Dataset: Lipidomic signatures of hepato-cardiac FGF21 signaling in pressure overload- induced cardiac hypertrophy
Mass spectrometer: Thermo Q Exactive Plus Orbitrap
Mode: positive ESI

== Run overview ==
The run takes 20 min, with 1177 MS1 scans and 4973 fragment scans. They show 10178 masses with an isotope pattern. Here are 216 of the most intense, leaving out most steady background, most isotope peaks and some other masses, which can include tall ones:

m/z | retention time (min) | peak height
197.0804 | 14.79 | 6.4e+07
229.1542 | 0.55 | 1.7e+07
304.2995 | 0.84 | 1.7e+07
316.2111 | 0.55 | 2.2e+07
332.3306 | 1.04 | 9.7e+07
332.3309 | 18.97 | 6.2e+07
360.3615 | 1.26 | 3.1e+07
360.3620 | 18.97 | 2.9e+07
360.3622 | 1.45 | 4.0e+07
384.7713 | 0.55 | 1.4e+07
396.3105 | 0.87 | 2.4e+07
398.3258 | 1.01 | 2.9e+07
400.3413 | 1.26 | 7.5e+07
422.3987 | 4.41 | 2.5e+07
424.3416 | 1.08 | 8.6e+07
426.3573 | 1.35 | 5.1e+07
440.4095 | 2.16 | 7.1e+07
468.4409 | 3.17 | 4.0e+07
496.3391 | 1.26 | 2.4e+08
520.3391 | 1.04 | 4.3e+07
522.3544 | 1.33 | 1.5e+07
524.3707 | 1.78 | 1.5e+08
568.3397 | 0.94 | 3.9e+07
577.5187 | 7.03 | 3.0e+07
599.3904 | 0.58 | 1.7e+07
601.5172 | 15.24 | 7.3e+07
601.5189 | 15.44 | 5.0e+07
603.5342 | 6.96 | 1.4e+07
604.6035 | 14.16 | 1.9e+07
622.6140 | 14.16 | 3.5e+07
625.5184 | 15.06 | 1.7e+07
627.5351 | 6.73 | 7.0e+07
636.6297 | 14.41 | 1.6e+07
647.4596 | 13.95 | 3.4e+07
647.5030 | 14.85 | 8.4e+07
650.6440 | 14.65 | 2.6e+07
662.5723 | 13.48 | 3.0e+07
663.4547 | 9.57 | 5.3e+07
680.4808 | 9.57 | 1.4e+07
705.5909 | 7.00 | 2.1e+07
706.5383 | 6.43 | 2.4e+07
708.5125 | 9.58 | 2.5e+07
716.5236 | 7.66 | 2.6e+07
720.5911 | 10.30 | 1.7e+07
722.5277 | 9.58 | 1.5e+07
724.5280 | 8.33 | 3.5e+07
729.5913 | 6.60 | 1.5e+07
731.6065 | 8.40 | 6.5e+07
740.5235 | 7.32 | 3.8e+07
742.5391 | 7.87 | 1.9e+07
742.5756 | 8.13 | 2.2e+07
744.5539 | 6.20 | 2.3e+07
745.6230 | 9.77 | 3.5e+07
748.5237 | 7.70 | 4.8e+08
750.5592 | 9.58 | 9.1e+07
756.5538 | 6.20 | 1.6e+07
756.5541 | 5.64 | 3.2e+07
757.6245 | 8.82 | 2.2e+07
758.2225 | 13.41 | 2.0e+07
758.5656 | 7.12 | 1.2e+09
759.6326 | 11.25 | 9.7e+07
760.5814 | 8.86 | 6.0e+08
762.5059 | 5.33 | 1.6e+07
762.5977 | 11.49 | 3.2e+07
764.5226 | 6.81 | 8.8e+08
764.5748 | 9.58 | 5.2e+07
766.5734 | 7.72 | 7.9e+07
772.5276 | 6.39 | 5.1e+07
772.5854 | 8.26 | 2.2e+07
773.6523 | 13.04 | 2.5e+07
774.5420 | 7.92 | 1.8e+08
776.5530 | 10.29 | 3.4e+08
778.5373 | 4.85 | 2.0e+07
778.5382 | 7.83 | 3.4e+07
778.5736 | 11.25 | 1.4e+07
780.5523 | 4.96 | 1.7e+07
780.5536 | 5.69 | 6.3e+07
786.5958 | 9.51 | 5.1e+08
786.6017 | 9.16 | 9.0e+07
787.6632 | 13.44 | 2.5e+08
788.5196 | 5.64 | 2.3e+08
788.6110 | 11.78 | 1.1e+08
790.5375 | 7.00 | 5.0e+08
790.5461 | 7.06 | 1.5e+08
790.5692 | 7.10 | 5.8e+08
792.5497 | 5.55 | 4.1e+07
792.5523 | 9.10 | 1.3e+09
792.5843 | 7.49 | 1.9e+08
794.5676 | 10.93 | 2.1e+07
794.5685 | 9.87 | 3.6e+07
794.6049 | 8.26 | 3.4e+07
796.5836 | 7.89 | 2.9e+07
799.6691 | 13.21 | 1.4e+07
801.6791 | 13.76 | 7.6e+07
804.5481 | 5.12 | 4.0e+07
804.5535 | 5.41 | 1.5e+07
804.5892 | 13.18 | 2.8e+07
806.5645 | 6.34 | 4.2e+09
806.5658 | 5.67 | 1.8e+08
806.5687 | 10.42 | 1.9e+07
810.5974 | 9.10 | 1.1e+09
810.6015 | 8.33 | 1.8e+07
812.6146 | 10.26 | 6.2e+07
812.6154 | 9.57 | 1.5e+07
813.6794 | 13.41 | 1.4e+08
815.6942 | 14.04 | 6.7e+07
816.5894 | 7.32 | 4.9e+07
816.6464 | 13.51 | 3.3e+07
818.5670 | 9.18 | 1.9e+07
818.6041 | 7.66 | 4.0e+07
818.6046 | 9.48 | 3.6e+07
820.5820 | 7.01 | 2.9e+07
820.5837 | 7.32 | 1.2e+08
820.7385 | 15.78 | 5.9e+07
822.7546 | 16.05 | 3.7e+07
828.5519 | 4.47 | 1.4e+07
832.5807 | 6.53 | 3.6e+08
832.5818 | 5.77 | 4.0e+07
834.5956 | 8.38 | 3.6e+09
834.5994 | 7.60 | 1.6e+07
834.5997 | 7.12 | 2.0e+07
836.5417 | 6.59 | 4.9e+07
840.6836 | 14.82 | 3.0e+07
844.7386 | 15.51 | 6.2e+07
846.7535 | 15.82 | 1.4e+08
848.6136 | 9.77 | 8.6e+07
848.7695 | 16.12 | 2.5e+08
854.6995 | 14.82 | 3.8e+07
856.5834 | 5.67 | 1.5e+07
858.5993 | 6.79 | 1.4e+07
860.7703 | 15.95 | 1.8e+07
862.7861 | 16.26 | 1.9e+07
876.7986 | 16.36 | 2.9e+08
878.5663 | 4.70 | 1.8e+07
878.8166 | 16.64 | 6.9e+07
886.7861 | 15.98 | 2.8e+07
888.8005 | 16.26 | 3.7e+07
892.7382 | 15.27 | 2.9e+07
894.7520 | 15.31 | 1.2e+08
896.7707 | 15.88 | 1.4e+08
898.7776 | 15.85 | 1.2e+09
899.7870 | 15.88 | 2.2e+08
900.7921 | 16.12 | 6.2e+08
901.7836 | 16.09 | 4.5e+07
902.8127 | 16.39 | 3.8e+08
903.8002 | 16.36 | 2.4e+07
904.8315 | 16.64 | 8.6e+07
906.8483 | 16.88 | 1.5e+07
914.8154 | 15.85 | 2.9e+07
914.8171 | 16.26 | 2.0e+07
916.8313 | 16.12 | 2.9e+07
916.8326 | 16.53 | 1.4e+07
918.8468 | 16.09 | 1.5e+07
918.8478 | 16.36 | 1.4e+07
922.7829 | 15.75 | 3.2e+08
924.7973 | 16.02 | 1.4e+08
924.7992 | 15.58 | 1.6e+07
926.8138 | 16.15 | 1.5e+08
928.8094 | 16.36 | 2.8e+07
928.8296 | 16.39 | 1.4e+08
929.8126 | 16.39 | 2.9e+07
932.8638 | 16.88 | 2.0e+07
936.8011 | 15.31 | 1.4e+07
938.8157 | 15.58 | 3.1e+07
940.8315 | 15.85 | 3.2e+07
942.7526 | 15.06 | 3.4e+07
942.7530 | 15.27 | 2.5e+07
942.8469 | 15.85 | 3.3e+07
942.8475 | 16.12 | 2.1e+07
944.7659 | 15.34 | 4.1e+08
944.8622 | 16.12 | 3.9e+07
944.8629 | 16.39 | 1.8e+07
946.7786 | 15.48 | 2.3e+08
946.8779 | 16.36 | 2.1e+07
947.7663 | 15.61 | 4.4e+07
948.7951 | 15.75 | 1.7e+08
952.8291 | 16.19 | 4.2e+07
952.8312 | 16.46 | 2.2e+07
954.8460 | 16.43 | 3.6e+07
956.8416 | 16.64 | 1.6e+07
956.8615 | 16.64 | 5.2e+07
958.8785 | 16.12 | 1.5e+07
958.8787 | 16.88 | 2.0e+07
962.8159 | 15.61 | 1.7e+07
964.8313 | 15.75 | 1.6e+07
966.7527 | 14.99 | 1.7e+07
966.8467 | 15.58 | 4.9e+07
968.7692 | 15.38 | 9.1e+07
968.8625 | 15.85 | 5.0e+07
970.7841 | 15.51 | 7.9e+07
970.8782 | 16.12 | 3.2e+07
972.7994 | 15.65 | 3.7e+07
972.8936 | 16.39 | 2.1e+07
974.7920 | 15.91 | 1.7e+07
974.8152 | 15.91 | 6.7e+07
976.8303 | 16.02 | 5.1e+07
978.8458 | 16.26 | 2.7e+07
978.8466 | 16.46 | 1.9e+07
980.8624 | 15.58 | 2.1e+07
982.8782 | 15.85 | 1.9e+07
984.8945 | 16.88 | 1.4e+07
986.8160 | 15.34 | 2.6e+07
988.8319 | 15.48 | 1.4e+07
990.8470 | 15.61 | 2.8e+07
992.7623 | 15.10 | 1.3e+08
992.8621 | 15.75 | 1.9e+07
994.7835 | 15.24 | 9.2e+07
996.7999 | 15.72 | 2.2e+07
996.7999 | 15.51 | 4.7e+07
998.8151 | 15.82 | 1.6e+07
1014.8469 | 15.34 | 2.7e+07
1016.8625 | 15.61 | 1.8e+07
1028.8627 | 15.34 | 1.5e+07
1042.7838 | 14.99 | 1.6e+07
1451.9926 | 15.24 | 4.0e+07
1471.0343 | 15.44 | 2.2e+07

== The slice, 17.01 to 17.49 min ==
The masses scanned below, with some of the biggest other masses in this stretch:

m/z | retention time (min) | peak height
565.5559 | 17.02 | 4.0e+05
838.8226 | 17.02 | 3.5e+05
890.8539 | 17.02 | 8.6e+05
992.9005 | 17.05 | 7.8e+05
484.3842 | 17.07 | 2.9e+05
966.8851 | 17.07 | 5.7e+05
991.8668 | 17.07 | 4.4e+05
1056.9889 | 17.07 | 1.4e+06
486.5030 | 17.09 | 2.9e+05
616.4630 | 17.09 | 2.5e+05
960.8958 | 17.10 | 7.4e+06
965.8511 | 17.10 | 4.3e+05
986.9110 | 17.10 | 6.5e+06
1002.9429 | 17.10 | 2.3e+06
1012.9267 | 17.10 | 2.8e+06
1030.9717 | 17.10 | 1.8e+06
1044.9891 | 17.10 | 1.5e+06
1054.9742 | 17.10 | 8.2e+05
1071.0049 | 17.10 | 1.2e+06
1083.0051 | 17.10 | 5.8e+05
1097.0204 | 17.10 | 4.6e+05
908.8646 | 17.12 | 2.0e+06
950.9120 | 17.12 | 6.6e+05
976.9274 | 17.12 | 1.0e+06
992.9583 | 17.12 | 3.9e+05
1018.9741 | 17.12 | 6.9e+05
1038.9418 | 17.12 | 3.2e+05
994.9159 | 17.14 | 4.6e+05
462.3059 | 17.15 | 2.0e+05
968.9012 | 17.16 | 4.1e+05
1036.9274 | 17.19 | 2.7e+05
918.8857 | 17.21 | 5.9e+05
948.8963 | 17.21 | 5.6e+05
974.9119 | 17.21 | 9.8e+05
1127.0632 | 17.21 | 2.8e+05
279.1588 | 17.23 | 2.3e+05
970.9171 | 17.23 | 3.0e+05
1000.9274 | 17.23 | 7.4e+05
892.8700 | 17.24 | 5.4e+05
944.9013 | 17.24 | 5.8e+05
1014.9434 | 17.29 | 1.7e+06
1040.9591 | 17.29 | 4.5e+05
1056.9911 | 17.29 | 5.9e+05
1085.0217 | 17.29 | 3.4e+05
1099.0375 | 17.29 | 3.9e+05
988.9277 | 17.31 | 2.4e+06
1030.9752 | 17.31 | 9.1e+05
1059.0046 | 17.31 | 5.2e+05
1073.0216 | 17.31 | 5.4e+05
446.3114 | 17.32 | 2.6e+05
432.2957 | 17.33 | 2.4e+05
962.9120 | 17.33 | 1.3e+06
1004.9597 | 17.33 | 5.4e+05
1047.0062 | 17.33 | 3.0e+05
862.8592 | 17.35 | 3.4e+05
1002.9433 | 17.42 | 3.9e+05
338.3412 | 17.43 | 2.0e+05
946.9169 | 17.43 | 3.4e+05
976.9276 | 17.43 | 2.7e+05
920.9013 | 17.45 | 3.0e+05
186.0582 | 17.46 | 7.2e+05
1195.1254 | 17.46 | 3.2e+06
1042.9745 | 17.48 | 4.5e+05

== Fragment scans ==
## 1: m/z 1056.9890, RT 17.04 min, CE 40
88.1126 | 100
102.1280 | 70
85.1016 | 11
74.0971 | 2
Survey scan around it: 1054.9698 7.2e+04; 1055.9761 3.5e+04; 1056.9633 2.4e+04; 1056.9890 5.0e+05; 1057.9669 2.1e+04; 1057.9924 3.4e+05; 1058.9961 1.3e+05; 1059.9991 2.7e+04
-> Ion formula probably C68H130NO6+. This scan alone may not settle the call.
Annotated peaks: 85.1016: C6H13+

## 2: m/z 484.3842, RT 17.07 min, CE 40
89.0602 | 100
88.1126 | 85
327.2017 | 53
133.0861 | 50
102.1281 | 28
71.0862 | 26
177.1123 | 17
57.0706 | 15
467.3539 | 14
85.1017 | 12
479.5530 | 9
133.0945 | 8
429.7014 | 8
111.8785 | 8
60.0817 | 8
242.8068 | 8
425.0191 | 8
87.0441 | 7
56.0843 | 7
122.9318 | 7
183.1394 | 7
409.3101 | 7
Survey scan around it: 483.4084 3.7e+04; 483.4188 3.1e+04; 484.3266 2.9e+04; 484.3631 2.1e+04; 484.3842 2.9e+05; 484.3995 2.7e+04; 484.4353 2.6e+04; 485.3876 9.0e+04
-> Ion formula probably C24H54NO8+. Likely class: Organooxygen compounds.
Annotated peaks: 57.0706: C4H9+; 71.0862: C5H11+; 85.1017: C6H13+; 87.0441: C4H7O2+; 89.0602: C4H9O2+; 133.0861: C6H13O3+; 177.1123: C8H17O4+; 183.1394: C11H19O2+; 327.2017: C14H31O8+

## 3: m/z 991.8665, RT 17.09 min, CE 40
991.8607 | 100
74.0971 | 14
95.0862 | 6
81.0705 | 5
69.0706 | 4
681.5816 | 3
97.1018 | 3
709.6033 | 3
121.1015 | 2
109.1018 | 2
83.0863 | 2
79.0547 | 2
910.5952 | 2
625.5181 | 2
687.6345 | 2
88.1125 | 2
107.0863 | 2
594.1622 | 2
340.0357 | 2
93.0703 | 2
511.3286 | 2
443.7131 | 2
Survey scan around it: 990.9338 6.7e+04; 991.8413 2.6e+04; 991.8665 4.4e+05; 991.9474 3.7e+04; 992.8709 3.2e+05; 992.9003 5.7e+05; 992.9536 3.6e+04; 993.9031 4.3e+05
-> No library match. Formula: undetermined. Fragments with one fitting formula: 121.1015 C9H13+, 109.1018 C8H13+, 107.0863 C8H11+, 97.1018 C7H13+, 95.0862 C7H11+, 93.0703 C7H9+, 88.1125 C5H14N+, 83.0863 C6H11+, 81.0705 C6H9+, 79.0547 C6H7+, 74.0971 C4H12N+, 69.0706 C5H9+.

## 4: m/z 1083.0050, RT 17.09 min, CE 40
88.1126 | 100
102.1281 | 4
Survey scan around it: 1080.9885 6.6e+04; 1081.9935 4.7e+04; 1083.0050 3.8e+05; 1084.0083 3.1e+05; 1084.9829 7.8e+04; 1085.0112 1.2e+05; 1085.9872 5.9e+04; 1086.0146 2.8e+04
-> Ion formula probably C70H132NO6+.

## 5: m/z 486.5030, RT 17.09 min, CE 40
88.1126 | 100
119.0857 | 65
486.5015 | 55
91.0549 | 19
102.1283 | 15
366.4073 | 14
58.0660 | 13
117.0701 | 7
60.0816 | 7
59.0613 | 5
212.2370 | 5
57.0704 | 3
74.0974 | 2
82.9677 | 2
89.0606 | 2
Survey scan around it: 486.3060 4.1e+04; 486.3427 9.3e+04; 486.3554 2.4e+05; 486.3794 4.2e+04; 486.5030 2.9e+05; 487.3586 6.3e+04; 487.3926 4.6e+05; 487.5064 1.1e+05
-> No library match. Candidate ion formulas, none certain: C34H64N+, score 0.87. Assuming C34H64N+: assigned ions: 212.2370 C14H30N+, 119.0857 C9H11+, 117.0701 C9H9+, 102.1283 C6H16N+, 91.0549 C7H7+, 88.1126 C5H14N+, 60.0816 C3H10N+, 58.0660 C3H8N+. The spectrum may be mixed.

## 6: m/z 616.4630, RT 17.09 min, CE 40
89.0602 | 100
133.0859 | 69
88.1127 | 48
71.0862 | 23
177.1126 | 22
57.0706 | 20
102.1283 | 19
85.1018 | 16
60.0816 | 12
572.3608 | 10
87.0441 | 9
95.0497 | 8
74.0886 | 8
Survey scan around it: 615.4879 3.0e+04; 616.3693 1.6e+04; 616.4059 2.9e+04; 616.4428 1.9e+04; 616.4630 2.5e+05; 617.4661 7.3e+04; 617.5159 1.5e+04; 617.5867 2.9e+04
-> Ion formula probably C30H66NO11+.
Annotated peaks: 57.0706: C4H9+; 71.0862: C5H11+; 85.1018: C6H13+; 87.0441: C4H7O2+; 89.0602: C4H9O2+; 95.0497: C6H7O+; 133.0859: C6H13O3+; 177.1126: C8H17O4+

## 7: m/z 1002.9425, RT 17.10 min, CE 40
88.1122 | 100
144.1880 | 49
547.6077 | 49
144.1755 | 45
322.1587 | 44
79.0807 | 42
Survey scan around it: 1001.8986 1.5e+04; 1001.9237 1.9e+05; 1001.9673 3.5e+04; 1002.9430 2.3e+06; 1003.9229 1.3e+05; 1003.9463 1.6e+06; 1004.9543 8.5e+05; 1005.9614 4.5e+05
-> Ion formula probably C64H124NO6+.

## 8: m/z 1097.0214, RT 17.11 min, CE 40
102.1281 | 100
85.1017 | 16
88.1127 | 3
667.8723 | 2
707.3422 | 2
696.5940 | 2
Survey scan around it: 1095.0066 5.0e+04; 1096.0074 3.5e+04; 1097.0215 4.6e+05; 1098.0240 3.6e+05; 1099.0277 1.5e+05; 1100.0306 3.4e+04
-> Ion formula probably C71H134NO6+.
Annotated peaks: 85.1017: C6H13+

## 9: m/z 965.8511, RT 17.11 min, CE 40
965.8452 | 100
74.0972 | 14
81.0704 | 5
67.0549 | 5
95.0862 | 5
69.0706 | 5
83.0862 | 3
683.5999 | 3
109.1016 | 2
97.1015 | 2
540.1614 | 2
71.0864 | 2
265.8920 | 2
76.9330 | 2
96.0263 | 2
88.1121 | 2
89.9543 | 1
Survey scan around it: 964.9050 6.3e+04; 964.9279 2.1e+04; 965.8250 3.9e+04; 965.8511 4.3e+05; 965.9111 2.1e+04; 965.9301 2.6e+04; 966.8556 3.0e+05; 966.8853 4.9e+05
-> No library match. Formula: undetermined. Fragments with one fitting formula: 109.1016 C8H13+, 97.1015 C7H13+, 95.0862 C7H11+, 88.1121 C5H14N+, 83.0862 C6H11+, 81.0704 C6H9+, 74.0972 C4H12N+, 71.0864 C5H11+, 69.0706 C5H9+, 67.0549 C5H7+.

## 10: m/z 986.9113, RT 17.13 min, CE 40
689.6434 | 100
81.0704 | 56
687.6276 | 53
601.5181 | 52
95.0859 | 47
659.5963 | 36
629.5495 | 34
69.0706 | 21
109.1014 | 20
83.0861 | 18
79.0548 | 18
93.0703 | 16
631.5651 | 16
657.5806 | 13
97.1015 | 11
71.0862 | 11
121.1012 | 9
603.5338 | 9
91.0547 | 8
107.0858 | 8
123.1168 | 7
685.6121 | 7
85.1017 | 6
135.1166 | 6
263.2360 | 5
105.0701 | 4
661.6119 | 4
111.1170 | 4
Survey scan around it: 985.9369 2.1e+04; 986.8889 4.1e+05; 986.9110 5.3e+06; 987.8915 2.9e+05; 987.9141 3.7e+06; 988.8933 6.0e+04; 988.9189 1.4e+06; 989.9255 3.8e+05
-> Lipid: TG 60:3 (C63H116O6, [M+NH4]+).
Annotated peaks: 69.0706: C5H9+; 71.0862: C5H11+; 79.0548: C6H7+; 81.0704: C6H9+; 83.0861: C6H11+; 85.1017: C6H13+; 91.0547: C7H7+; 93.0703: C7H9+; 95.0859: C7H11+; 97.1015: C7H13+; 105.0701: C8H9+; 107.0858: C8H11+; 109.1014: C8H13+; 121.1012: C9H13+; 123.1168: C9H15+; 135.1166: C10H15+; 601.5181: C39H69O4+; 603.5338: C39H71O4+; 629.5495: C41H73O4+; 631.5651: C41H75O4+; 657.5806: C43H77O4+; 659.5963: C43H79O4+; 685.6121: C45H81O4+; 687.6276: C45H83O4+; 689.6434: C45H85O4+

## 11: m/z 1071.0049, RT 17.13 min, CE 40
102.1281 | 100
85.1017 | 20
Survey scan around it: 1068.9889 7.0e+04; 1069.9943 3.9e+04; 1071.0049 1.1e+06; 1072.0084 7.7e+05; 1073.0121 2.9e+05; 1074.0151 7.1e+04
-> Ion formula probably C69H132NO6+. Likely class: Glycerolipids.
Annotated peaks: 85.1017: C6H13+

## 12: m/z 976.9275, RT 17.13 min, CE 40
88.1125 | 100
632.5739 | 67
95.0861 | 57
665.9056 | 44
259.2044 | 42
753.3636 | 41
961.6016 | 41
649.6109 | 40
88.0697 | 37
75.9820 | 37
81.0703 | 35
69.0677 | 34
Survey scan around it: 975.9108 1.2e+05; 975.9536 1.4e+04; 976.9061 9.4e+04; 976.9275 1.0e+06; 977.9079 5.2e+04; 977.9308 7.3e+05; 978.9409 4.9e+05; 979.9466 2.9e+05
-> Ion formula probably C62H122NO6+.

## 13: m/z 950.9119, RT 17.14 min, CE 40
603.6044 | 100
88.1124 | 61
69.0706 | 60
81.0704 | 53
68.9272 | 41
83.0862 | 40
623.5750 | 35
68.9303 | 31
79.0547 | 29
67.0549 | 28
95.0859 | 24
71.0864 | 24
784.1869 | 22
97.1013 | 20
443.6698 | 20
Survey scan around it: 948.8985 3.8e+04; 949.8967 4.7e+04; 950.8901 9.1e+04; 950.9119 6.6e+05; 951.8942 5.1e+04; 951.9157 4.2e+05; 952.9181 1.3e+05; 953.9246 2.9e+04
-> Ion formula probably C60H120NO6+. This scan alone may not settle the call.
Annotated peaks: 67.0549: C5H7+; 69.0706: C5H9+; 71.0864: C5H11+; 79.0547: C6H7+; 81.0704: C6H9+; 83.0862: C6H11+; 95.0859: C7H11+; 97.1013: C7H13+

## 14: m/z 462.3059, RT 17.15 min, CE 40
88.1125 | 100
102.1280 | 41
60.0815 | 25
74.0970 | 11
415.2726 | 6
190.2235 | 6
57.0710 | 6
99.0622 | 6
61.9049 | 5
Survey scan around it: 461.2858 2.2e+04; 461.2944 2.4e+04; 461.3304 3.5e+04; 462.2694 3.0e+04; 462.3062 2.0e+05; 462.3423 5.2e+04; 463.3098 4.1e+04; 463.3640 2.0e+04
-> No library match. Candidate ion formulas, none certain: C23H44NO8+, score 0.68. Assuming C23H44NO8+: assigned product ions: 415.2726 C22H39O7+, 102.1280 C6H16N+, 88.1125 C5H14N+, 74.0970 C4H12N+, 60.0815 C3H10N+, 57.0710 C4H9+.

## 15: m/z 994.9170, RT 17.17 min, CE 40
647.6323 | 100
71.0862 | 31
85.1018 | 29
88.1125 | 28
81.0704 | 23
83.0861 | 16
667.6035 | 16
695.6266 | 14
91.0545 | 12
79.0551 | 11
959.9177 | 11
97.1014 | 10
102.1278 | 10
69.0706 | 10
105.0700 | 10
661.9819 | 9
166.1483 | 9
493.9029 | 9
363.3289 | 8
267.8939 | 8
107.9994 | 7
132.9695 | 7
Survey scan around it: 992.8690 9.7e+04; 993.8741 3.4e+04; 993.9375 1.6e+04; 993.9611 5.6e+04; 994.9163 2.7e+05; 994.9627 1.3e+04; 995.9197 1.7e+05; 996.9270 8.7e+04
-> Ion formula probably C65H120NO5+. This ion alone may not settle the call.
Annotated peaks: 69.0706: C5H9+; 71.0862: C5H11+; 79.0551: C6H7+; 81.0704: C6H9+; 83.0861: C6H11+; 85.1018: C6H13+; 88.1125: C5H14N+; 91.0545: C7H7+; 97.1014: C7H13+; 102.1278: C6H16N+; 105.0700: C8H9+; 363.3289: C24H43O2+; 647.6323: C43H83O3+; 667.6035: C45H79O3+; 695.6266: C46H81NO3+•

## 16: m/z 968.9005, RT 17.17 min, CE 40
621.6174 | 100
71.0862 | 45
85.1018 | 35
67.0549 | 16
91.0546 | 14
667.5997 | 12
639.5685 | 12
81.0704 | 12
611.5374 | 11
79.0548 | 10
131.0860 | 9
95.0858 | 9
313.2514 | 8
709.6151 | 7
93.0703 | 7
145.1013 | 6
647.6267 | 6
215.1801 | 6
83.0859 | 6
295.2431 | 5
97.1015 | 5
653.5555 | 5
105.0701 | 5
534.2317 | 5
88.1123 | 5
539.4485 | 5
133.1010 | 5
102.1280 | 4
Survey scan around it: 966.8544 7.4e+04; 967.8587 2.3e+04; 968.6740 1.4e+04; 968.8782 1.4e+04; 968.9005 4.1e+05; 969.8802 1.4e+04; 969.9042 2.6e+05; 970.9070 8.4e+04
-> Ion formula probably C63H118NO5+. This ion alone may not settle the call.
Annotated peaks: 67.0549: C5H7+; 71.0862: C5H11+; 79.0548: C6H7+; 81.0704: C6H9+; 83.0859: C6H11+; 85.1018: C6H13+; 88.1123: C5H14N+; 91.0546: C7H7+; 93.0703: C7H9+; 95.0858: C7H11+; 97.1015: C7H13+; 102.1280: C6H16N+; 105.0701: C8H9+; 131.0860: C10H11+; 133.1010: C10H13+; 145.1013: C11H13+; 215.1801: C16H23+; 295.2431: C22H31+; 621.6174: C41H81O3+

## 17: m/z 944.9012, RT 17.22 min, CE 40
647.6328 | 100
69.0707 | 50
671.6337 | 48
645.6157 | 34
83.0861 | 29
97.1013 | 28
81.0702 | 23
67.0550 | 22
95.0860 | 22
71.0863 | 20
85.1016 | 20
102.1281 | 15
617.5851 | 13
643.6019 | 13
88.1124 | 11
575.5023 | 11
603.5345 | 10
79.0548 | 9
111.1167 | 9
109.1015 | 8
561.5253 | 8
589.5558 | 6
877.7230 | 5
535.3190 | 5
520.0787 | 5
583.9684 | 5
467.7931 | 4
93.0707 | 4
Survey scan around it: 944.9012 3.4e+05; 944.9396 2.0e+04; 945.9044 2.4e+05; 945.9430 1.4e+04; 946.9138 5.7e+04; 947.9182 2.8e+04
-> Ion formula probably C61H118NO5+.
Annotated peaks: 67.0550: C5H7+; 69.0707: C5H9+; 71.0863: C5H11+; 79.0548: C6H7+; 81.0702: C6H9+; 83.0861: C6H11+; 85.1016: C6H13+; 93.0707: C7H9+; 95.0860: C7H11+; 97.1013: C7H13+; 109.1015: C8H13+; 111.1167: C8H15+; 561.5253: C37H69O3+; 575.5023: C37H67O4+; 589.5558: C39H73O3+; 603.5345: C39H71O4+; 617.5851: C41H77O3+; 643.6019: C43H79O3+; 647.6328: C43H83O3+; 671.6337: C45H83O3+

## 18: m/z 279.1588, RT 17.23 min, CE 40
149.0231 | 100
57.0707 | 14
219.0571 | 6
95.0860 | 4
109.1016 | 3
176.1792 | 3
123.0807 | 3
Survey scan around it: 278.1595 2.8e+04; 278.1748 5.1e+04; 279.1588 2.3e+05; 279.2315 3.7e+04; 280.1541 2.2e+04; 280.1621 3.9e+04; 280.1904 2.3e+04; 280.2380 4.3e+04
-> [M+H]+ of C16H22O4; probably Dibutyl phthalate, CCCCOC(=O)c1ccccc1C(=O)OCCCC or a near isomer.
Annotated peaks: 57.0707: C4H9+; 149.0231: C8H5O3+

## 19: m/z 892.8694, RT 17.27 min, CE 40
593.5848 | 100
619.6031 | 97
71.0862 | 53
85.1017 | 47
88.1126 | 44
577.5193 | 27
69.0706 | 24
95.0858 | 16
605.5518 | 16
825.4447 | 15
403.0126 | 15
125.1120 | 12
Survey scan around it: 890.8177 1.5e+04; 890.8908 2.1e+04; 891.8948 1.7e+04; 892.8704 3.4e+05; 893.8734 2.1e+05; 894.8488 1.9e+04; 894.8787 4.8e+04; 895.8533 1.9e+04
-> Ion formula probably C57H114NO5+.
Annotated peaks: 69.0706: C5H9+; 71.0862: C5H11+; 85.1017: C6H13+; 95.0858: C7H11+; 619.6031: C41H79O3+

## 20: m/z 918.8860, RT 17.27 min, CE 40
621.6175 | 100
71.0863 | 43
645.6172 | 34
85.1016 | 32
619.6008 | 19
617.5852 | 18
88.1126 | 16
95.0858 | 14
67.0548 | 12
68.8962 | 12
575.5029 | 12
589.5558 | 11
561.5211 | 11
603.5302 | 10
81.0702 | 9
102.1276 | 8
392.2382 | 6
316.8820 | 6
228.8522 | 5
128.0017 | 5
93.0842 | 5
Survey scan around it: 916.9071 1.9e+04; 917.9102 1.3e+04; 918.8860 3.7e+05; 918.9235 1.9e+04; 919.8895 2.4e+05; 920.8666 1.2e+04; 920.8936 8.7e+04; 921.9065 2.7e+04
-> C59H116NO5+; most likely C59H112O5 as [M+NH4]+. No structure assigned.
Annotated peaks: 67.0548: C5H7+; 71.0863: C5H11+; 81.0702: C6H9+; 85.1016: C6H13+; 95.0858: C7H11+; 589.5558: C39H73O3+; 617.5852: C41H77O3+; 619.6008: C41H79O3+; 621.6175: C41H81O3+; 645.6172: C43H81O3+

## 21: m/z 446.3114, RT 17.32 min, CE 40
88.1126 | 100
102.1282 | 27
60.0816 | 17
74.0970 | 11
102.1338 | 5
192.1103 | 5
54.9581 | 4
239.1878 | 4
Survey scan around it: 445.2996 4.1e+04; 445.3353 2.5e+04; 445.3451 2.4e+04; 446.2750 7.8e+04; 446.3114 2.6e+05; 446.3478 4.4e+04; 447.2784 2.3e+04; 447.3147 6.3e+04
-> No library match. Candidate ion formulas, none certain: C23H44NO7+, score 0.62. Assuming C23H44NO7+: assigned product ions: 102.1282 C6H16N+, 88.1126 C5H14N+, 74.0970 C4H12N+, 60.0816 C3H10N+.

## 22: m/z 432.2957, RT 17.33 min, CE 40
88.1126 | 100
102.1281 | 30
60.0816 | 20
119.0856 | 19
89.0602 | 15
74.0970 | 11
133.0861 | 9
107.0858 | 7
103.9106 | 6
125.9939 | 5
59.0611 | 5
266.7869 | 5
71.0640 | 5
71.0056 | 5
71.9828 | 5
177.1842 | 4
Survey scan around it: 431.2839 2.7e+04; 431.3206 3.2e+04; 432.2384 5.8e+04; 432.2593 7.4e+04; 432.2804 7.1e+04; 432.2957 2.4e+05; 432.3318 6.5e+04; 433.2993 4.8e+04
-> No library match. Candidate ion formulas, none certain: C22H42NO7+, score 0.67. Assuming C22H42NO7+: assigned product ions: 133.0861 C6H13O3+, 119.0856 C9H11+, 107.0858 C8H11+, 102.1281 C6H16N+, 89.0602 C4H9O2+, 88.1126 C5H14N+, 74.0970 C4H12N+, 60.0816 C3H10N+. The spectrum may be mixed.

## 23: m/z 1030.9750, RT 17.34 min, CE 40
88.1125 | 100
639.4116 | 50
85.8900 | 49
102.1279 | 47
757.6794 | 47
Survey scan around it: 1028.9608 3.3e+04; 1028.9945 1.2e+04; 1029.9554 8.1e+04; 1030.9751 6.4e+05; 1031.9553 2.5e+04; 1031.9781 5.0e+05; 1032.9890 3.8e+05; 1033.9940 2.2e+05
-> Ion formula probably C66H128NO6+. This scan alone may not settle the call.

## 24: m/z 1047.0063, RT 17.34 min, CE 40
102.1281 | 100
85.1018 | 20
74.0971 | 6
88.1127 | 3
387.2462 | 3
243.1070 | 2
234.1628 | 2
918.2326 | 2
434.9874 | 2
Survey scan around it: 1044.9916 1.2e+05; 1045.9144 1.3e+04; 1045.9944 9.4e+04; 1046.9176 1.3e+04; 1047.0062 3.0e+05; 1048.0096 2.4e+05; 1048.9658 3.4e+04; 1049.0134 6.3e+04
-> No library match. Formula: undetermined. Fragments with one fitting formula: 102.1281 C6H16N+, 85.1018 C6H13+, 74.0971 C4H12N+.

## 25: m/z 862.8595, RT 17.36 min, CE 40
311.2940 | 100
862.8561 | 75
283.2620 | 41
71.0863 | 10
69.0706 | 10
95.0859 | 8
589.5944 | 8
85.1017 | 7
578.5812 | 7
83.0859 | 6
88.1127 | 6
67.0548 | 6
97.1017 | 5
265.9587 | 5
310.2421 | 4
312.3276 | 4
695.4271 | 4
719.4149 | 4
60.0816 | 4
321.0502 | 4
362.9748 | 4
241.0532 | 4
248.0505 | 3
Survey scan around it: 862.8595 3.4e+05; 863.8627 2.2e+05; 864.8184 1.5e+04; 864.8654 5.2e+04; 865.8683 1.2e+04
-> Ion formula probably C56H112NO4+.
Chance of each structure for C56H108O4 [M+NH4]+: 38-[(Z)-octadec-9-enoyl]oxyoctatriacontanoic acid, CCCCCCCCC=CCCCCCCCC(=O)OCCCCCCCCCCCCCCCCCCCCCCCCCCCCCCCCCCCCCC(=O)O: 0.24; 36-icos-11-enoyloxyhexatriacontanoic acid, CCCCCCCCC=CCCCCCCCCCC(=O)OCCCCCCCCCCCCCCCCCCCCCCCCCCCCCCCCCCCC(=O)O: 0.07; 34-docos-13-enoyloxytetratriacontanoic acid, CCCCCCCCC=CCCCCCCCCCCCC(=O)OCCCCCCCCCCCCCCCCCCCCCCCCCCCCCCCCCC(=O)O: 0.04; 32-tetracos-15-enoyloxydotriacontanoic acid, CCCCCCCCC=CCCCCCCCCCCCCCC(=O)OCCCCCCCCCCCCCCCCCCCCCCCCCCCCCCCC(=O)O: 0.04; something else: 0.61
Annotated peaks: 67.0548: C5H7+; 69.0706: C5H9+; 71.0863: C5H11+; 83.0859: C6H11+; 85.1017: C6H13+; 95.0859: C7H11+; 97.1017: C7H13+; 311.2940: C20H39O2+; 312.3276: C20H42NO+; 589.5944: C40H77O2+; 862.8561: C56H112NO4+ precursor

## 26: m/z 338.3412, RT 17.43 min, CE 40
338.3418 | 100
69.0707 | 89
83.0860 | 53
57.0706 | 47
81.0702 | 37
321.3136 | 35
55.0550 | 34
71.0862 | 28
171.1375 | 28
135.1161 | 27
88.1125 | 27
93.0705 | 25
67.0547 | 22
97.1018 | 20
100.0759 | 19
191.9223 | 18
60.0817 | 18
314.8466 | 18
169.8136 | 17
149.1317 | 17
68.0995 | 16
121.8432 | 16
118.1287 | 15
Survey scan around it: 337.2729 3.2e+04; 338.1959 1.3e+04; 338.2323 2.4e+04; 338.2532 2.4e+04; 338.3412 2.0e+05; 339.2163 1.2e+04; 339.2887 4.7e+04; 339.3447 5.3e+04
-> C22H44NO+; most likely C22H43NO as [M+H]+. No structure assigned.
Annotated peaks: 55.0550: C4H7+; 57.0706: C4H9+; 60.0817: C3H10N+; 67.0547: C5H7+; 69.0707: C5H9+; 71.0862: C5H11+; 81.0702: C6H9+; 83.0860: C6H11+; 88.1125: C5H14N+; 93.0705: C7H9+; 97.1018: C7H13+; 100.0759: C5H10NO+; 338.3418: C22H44NO+ precursor

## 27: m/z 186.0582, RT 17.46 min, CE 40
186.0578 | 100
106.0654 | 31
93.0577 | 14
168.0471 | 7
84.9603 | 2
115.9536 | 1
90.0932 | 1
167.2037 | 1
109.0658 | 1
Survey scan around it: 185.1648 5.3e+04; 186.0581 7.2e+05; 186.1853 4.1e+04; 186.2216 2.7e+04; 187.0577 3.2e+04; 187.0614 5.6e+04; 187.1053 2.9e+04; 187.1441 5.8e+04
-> Ion formula probably C8H12NO2S+.
Annotated peaks: 93.0577: C6H7N+•; 106.0654: C7H8N+ (loss of CH4O2S); 186.0578: C8H12NO2S+ precursor

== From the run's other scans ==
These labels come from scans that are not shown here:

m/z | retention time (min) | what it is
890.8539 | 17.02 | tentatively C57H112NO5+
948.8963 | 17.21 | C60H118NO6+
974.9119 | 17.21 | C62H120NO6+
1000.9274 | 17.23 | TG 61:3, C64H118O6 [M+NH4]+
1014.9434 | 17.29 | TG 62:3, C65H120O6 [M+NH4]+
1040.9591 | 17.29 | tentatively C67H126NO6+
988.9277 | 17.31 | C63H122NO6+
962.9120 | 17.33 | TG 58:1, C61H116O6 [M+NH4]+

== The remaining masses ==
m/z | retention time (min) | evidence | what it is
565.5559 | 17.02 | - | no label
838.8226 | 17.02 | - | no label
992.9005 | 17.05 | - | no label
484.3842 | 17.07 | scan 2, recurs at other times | tentatively C24H54NO8+ (perhaps background, or a peak's tail)
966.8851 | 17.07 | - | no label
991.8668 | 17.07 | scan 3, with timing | probably [M+Na]+ of the molecule that gives 986.9110 (TG 60:3)
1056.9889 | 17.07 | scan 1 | tentatively C68H130NO6+
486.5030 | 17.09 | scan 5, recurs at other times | no label (perhaps background, or a peak's tail)
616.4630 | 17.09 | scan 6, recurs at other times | tentatively C30H66NO11+ (perhaps background, or a peak's tail)
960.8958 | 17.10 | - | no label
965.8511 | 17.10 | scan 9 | no label
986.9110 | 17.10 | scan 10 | TG 60:3, C63H116O6 [M+NH4]+
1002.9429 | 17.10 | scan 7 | tentatively C64H124NO6+
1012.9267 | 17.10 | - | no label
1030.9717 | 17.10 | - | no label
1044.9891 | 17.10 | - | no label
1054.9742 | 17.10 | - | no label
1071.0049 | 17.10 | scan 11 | tentatively C69H132NO6+
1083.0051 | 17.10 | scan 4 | tentatively C70H132NO6+
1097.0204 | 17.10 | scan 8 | tentatively C71H134NO6+
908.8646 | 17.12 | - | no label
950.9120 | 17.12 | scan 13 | tentatively C60H120NO6+
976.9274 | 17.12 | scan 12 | tentatively C62H122NO6+
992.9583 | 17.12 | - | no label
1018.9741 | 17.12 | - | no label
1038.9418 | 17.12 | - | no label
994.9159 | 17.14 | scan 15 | tentatively C65H120NO5+
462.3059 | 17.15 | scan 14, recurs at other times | no label (perhaps background, or a peak's tail)
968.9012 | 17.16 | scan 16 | tentatively C63H118NO5+
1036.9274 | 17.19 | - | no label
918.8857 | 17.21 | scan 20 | probably C59H112O5 [M+NH4]+
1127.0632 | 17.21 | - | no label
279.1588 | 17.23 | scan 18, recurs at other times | likely Dibutyl phthalate or an isomer, C16H22O4 [M+H]+, usually a lab contaminant (perhaps background, or a peak's tail)
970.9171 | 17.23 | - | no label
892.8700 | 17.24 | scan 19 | tentatively C57H114NO5+
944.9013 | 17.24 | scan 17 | tentatively C61H118NO5+
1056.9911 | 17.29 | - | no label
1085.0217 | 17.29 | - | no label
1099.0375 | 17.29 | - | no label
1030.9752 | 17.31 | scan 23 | tentatively C66H128NO6+
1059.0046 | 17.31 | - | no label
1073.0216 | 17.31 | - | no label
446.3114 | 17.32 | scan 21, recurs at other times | no label (perhaps background, or a peak's tail)
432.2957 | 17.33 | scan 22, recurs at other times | no label (perhaps background, or a peak's tail)
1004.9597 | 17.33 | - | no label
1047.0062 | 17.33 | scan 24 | no label
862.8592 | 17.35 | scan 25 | tentatively C56H112NO4+
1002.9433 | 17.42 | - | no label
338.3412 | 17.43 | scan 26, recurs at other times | probably C22H43NO [M+H]+ (perhaps background, or a peak's tail)
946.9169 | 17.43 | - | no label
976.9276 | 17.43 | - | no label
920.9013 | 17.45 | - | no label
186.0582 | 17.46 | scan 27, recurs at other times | tentatively C8H12NO2S+ (perhaps background, or a peak's tail)
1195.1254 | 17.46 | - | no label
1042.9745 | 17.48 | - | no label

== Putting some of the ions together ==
- At 17.10 min, 2 masses probably come from one molecule, TG 60:3 (C63H116O6): 986.9110 [M+NH4]+ and 991.8668 [M+Na]+.